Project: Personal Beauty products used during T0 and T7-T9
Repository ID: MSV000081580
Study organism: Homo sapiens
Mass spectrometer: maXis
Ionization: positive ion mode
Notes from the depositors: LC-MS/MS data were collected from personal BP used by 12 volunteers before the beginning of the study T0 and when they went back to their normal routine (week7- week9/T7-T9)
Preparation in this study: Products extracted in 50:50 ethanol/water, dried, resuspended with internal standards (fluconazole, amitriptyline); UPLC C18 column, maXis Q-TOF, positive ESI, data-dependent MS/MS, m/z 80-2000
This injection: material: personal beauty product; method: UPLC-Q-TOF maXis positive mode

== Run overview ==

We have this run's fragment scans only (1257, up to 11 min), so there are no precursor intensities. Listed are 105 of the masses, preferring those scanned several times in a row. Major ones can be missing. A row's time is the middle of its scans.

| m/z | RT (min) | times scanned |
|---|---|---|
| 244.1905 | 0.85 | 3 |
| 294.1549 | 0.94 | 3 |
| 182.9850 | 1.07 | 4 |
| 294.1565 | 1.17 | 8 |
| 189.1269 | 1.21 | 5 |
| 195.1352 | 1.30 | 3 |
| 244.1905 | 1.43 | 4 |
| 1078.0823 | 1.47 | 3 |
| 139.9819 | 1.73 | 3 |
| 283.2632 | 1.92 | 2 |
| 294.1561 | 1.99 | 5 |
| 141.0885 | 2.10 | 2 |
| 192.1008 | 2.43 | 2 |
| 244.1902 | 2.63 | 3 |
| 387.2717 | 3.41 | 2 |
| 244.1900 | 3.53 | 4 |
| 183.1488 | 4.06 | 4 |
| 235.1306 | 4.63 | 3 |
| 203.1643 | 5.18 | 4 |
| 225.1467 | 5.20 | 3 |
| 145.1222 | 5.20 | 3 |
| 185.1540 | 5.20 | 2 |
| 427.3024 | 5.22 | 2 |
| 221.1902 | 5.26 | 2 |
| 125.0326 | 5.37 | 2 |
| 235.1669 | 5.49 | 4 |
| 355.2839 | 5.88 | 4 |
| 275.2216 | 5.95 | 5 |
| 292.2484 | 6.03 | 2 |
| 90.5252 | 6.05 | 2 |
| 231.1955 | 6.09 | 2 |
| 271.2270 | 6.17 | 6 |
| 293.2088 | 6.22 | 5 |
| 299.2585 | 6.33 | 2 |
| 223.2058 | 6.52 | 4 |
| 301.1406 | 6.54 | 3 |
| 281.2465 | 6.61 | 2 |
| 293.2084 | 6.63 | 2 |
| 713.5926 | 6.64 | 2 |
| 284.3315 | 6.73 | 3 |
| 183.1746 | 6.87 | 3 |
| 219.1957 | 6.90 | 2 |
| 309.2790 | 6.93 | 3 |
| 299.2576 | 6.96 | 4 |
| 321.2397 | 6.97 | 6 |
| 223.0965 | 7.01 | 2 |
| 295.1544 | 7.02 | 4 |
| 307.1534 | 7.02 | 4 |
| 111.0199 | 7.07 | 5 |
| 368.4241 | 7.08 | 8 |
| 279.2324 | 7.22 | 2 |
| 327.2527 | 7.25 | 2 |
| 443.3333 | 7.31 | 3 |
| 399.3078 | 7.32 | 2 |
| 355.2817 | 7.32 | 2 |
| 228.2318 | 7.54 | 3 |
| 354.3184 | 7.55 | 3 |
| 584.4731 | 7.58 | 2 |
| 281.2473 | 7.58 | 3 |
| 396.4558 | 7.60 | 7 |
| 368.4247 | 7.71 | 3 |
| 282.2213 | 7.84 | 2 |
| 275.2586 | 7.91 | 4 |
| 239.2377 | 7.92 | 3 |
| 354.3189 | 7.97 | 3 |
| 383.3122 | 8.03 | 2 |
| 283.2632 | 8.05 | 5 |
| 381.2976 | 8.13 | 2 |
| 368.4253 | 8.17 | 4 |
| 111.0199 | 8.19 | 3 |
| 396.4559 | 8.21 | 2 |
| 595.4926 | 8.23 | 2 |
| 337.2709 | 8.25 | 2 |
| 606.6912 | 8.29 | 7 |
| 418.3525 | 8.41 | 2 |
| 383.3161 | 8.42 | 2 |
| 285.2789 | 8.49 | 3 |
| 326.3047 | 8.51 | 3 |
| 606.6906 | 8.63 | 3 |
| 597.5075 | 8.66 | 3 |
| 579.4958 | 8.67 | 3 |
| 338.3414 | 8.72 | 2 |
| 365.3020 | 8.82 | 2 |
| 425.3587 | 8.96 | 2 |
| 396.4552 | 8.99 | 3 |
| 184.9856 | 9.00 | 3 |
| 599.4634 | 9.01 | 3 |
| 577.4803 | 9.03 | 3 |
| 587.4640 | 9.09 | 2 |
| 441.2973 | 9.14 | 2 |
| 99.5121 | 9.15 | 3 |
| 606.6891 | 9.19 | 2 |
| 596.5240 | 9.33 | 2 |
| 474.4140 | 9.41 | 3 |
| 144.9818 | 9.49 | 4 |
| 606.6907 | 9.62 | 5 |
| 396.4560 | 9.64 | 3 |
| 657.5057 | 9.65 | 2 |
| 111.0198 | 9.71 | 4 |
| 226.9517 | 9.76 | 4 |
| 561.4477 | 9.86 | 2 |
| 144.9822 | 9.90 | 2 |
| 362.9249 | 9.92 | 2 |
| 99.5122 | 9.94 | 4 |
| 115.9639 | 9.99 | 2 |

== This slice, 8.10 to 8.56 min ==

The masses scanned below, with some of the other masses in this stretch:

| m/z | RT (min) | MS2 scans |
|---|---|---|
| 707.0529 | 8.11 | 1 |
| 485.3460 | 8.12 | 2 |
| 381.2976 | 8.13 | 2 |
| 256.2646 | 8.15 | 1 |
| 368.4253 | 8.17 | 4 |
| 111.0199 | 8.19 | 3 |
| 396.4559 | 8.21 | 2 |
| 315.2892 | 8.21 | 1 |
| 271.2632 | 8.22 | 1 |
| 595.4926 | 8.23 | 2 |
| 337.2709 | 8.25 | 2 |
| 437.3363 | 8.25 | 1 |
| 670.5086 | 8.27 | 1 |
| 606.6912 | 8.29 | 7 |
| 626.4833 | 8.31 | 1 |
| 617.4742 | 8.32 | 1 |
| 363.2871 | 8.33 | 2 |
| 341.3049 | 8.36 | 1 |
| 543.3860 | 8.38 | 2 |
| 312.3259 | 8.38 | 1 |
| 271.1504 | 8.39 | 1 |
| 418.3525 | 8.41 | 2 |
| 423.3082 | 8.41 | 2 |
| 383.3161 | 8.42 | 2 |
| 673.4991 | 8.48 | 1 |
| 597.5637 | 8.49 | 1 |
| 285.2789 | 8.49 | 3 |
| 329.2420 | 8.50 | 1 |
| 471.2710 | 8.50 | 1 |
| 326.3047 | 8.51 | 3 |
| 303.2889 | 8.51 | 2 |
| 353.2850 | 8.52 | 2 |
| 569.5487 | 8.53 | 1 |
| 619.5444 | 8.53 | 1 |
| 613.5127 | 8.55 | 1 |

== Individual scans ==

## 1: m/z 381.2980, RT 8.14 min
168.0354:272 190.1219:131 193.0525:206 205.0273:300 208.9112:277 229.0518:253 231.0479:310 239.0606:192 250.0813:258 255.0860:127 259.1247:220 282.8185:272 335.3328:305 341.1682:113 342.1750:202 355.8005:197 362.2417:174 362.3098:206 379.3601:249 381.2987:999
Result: The ion is C21H42NaO4+. This ion alone may not settle the call. Much of the strong signal is not assigned to this ion.

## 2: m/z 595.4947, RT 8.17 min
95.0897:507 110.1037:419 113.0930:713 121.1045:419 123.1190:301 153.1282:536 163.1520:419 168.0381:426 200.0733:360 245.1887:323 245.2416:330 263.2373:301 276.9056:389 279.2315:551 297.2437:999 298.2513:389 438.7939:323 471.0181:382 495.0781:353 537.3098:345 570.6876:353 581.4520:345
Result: Tentative composition C36H67O6+. Much of the strong signal is not assigned to this ion.

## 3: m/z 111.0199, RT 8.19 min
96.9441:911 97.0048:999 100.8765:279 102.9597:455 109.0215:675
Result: Tentative composition C2H8O3P+. A better scan would help confirm this.

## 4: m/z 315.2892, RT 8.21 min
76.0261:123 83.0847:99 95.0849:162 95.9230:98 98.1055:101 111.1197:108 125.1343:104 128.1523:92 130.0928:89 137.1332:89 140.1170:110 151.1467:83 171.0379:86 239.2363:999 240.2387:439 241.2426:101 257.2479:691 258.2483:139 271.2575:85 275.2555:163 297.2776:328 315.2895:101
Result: The ion is C19H39O3+.
Peak assignments:
315.2895: C19H39O3+ precursor
297.2776: C19H37O2+
275.2555: C16H35O3+
257.2479: C16H33O2+
239.2363: C16H31O+
151.1467: C11H19+
137.1332: C10H17+
95.0849: C7H11+
83.0847: C6H11+
Candidates for C19H38O3 [M+H]+, with the chance of each:
0.13 2-hydroxypropyl hexadecanoate, CCCCCCCCCCCCCCCC(=O)OCC(C)O
0.87 something else

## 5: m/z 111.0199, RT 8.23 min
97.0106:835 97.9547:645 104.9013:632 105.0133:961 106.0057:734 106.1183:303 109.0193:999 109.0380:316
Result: Tentative composition C2H8O3P+. A better scan would help confirm this. Much of the strong signal is not assigned to this ion.

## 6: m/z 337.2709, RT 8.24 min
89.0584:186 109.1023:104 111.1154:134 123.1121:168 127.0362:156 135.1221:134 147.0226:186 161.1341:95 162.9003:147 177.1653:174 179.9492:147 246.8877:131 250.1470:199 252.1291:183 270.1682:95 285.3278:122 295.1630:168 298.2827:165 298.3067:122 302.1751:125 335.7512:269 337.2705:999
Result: The ion is C19H38NaO3+. This ion alone may not settle the call.

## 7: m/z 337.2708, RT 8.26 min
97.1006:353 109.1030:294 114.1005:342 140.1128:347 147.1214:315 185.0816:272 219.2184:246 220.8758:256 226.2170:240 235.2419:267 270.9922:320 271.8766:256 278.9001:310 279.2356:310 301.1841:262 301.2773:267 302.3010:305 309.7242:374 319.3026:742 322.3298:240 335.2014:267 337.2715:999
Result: The ion is C19H38NaO3+. This ion alone may not settle the call. Much of the strong signal is not assigned to this ion.

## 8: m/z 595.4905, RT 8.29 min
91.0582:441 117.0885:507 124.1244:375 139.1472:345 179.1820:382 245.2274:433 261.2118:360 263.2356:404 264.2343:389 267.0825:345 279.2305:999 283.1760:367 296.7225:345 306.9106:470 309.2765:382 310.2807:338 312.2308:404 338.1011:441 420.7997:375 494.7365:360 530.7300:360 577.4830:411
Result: Tentative composition C36H67O6+. A better scan would help confirm this. Much of the strong signal is not assigned to this ion.

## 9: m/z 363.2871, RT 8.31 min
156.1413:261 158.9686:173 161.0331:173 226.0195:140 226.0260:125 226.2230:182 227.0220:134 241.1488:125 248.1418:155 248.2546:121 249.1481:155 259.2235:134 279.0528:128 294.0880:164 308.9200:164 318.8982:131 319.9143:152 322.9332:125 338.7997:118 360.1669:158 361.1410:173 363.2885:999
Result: The ion is C21H40NaO3+. This ion alone may not settle the call. Much of the strong signal is not assigned to this ion.

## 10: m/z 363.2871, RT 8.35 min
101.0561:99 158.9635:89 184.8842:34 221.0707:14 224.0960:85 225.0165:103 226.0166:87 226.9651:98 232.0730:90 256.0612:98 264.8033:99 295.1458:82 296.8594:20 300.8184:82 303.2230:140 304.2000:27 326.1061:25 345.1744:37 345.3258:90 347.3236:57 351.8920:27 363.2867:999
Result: The ion is C21H40NaO3+. This ion alone may not settle the call.

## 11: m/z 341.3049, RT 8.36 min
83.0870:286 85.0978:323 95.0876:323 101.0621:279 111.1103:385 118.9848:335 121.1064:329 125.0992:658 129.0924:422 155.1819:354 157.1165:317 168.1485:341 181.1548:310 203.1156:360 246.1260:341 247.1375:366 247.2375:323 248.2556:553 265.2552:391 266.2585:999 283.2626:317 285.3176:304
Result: Tentative composition C21H41O3+. Much of the strong signal is not assigned to this ion.

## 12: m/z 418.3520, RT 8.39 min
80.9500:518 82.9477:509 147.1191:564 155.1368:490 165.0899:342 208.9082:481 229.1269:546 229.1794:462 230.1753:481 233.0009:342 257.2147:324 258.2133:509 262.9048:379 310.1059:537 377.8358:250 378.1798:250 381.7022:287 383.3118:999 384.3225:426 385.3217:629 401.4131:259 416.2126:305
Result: Tentative composition C23H48NO5+. A better scan would help confirm this. Much of the strong signal is not assigned to this ion.

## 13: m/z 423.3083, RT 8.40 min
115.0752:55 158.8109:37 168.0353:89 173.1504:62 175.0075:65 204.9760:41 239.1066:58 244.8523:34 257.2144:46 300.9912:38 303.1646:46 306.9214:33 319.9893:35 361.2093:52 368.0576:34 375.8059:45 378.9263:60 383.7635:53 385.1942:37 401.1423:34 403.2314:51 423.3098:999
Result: Tentative composition C23H44NaO5+. This ion alone may not settle the call.

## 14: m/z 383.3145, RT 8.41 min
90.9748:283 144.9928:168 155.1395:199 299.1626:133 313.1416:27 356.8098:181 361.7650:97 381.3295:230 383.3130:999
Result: Tentative composition C23H43O4+. Possibly formed in the source.

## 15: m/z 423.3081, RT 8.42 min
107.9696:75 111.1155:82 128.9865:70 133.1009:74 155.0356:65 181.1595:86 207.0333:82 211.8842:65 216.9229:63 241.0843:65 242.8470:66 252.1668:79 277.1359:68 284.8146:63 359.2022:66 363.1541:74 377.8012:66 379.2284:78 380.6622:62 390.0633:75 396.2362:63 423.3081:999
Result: Tentative composition C23H44NaO5+. This ion alone may not settle the call.

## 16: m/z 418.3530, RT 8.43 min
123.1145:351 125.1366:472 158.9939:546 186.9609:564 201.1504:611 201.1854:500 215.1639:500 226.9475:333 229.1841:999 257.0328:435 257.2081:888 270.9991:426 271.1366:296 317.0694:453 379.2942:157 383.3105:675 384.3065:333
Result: Tentative composition C23H48NO5+. Much of the strong signal is not assigned to this ion.

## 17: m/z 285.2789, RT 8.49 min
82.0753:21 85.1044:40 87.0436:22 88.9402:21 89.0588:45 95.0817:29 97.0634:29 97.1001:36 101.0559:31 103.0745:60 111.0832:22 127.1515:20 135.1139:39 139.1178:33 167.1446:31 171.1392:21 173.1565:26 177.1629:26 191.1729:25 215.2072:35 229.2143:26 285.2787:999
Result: The ion is C18H37O2+.

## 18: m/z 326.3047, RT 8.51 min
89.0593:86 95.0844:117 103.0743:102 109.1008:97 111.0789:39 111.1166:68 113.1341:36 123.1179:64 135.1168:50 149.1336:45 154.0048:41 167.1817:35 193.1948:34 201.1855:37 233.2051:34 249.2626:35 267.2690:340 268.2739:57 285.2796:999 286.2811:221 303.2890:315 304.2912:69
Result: The ion is C20H40NO2+. A better scan would help confirm this.
Peak assignments:
285.2796: C18H37O2+
267.2690: C18H35O+
149.1336: C11H17+
135.1168: C10H15+
123.1179: C9H15+
111.1166: C8H15+
109.1008: C8H13+
103.0743: C5H11O2+
95.0844: C7H11+
Candidates for C20H36O2 [M+NH4]+, with the chance of each:
0.26 Sclareol, C=CC(C)(O)CCC1C(C)(O)CCC2C(C)(C)CCCC21C
0.74 something else

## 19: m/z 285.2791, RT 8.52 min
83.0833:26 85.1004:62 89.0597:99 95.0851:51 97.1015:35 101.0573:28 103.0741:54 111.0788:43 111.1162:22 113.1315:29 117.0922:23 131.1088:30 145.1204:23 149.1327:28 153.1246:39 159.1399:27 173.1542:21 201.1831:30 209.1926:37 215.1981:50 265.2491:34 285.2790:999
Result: The ion is C18H37O2+.

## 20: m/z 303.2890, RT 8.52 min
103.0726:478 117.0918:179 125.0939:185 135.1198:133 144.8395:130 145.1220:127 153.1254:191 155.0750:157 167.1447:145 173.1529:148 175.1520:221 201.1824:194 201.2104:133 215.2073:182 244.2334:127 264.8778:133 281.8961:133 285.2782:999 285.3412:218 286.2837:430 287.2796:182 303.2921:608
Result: Tentative composition C18H39O3+. Much of the strong signal is not assigned to this ion.

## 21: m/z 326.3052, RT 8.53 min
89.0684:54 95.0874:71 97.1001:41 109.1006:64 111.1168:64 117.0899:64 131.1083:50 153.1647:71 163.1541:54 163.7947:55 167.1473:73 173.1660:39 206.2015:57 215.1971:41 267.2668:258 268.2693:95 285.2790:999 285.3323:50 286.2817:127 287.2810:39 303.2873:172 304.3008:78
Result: The ion is C20H40NO2+. A better scan would help confirm this.
Peak assignments:
285.2790: C18H37O2+
267.2668: C18H35O+
153.1647: C11H21+
117.0899: C6H13O2+
111.1168: C8H15+
109.1006: C8H13+
97.1001: C7H13+
Candidates for C20H36O2 [M+NH4]+, with the chance of each:
0.26 Sclareol, C=CC(C)(O)CCC1C(C)(O)CCC2C(C)(C)CCCC21C
0.74 something else

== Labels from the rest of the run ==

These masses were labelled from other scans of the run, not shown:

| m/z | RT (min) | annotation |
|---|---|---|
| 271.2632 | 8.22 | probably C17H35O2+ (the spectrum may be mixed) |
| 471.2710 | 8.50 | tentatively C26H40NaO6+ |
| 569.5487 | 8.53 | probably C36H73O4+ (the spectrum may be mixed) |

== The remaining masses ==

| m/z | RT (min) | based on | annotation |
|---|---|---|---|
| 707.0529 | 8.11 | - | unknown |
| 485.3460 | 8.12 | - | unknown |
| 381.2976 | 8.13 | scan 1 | probably C21H42NaO4+ (the spectrum may be mixed) |
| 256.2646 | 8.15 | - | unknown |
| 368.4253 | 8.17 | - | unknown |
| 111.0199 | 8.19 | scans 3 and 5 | tentatively C2H8O3P+ |
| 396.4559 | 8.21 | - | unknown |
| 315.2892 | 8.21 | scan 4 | C19H39O3+ |
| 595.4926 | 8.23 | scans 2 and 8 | tentatively C36H67O6+ (the spectrum may be mixed) |
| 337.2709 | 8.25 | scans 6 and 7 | probably C19H38NaO3+ |
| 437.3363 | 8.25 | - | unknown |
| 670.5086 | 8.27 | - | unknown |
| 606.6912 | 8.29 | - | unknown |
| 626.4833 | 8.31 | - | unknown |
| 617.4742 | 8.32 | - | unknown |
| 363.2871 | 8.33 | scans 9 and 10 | probably C21H40NaO3+ (the spectrum may be mixed) |
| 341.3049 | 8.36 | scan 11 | tentatively C21H41O3+ (the spectrum may be mixed) |
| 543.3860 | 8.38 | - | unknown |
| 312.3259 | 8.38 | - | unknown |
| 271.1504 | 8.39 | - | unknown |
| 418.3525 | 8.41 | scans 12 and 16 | tentatively C23H48NO5+ (the spectrum may be mixed) |
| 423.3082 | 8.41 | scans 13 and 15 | tentatively C23H44NaO5+ |
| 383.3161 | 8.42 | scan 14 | tentatively C23H43O4+ |
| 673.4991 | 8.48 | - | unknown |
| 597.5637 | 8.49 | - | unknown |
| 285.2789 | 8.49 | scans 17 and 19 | probably C18H37O2+ |
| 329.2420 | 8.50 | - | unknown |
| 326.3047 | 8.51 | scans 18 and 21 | probably C20H40NO2+ |
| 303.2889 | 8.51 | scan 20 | tentatively C18H39O3+ (the spectrum may be mixed) |
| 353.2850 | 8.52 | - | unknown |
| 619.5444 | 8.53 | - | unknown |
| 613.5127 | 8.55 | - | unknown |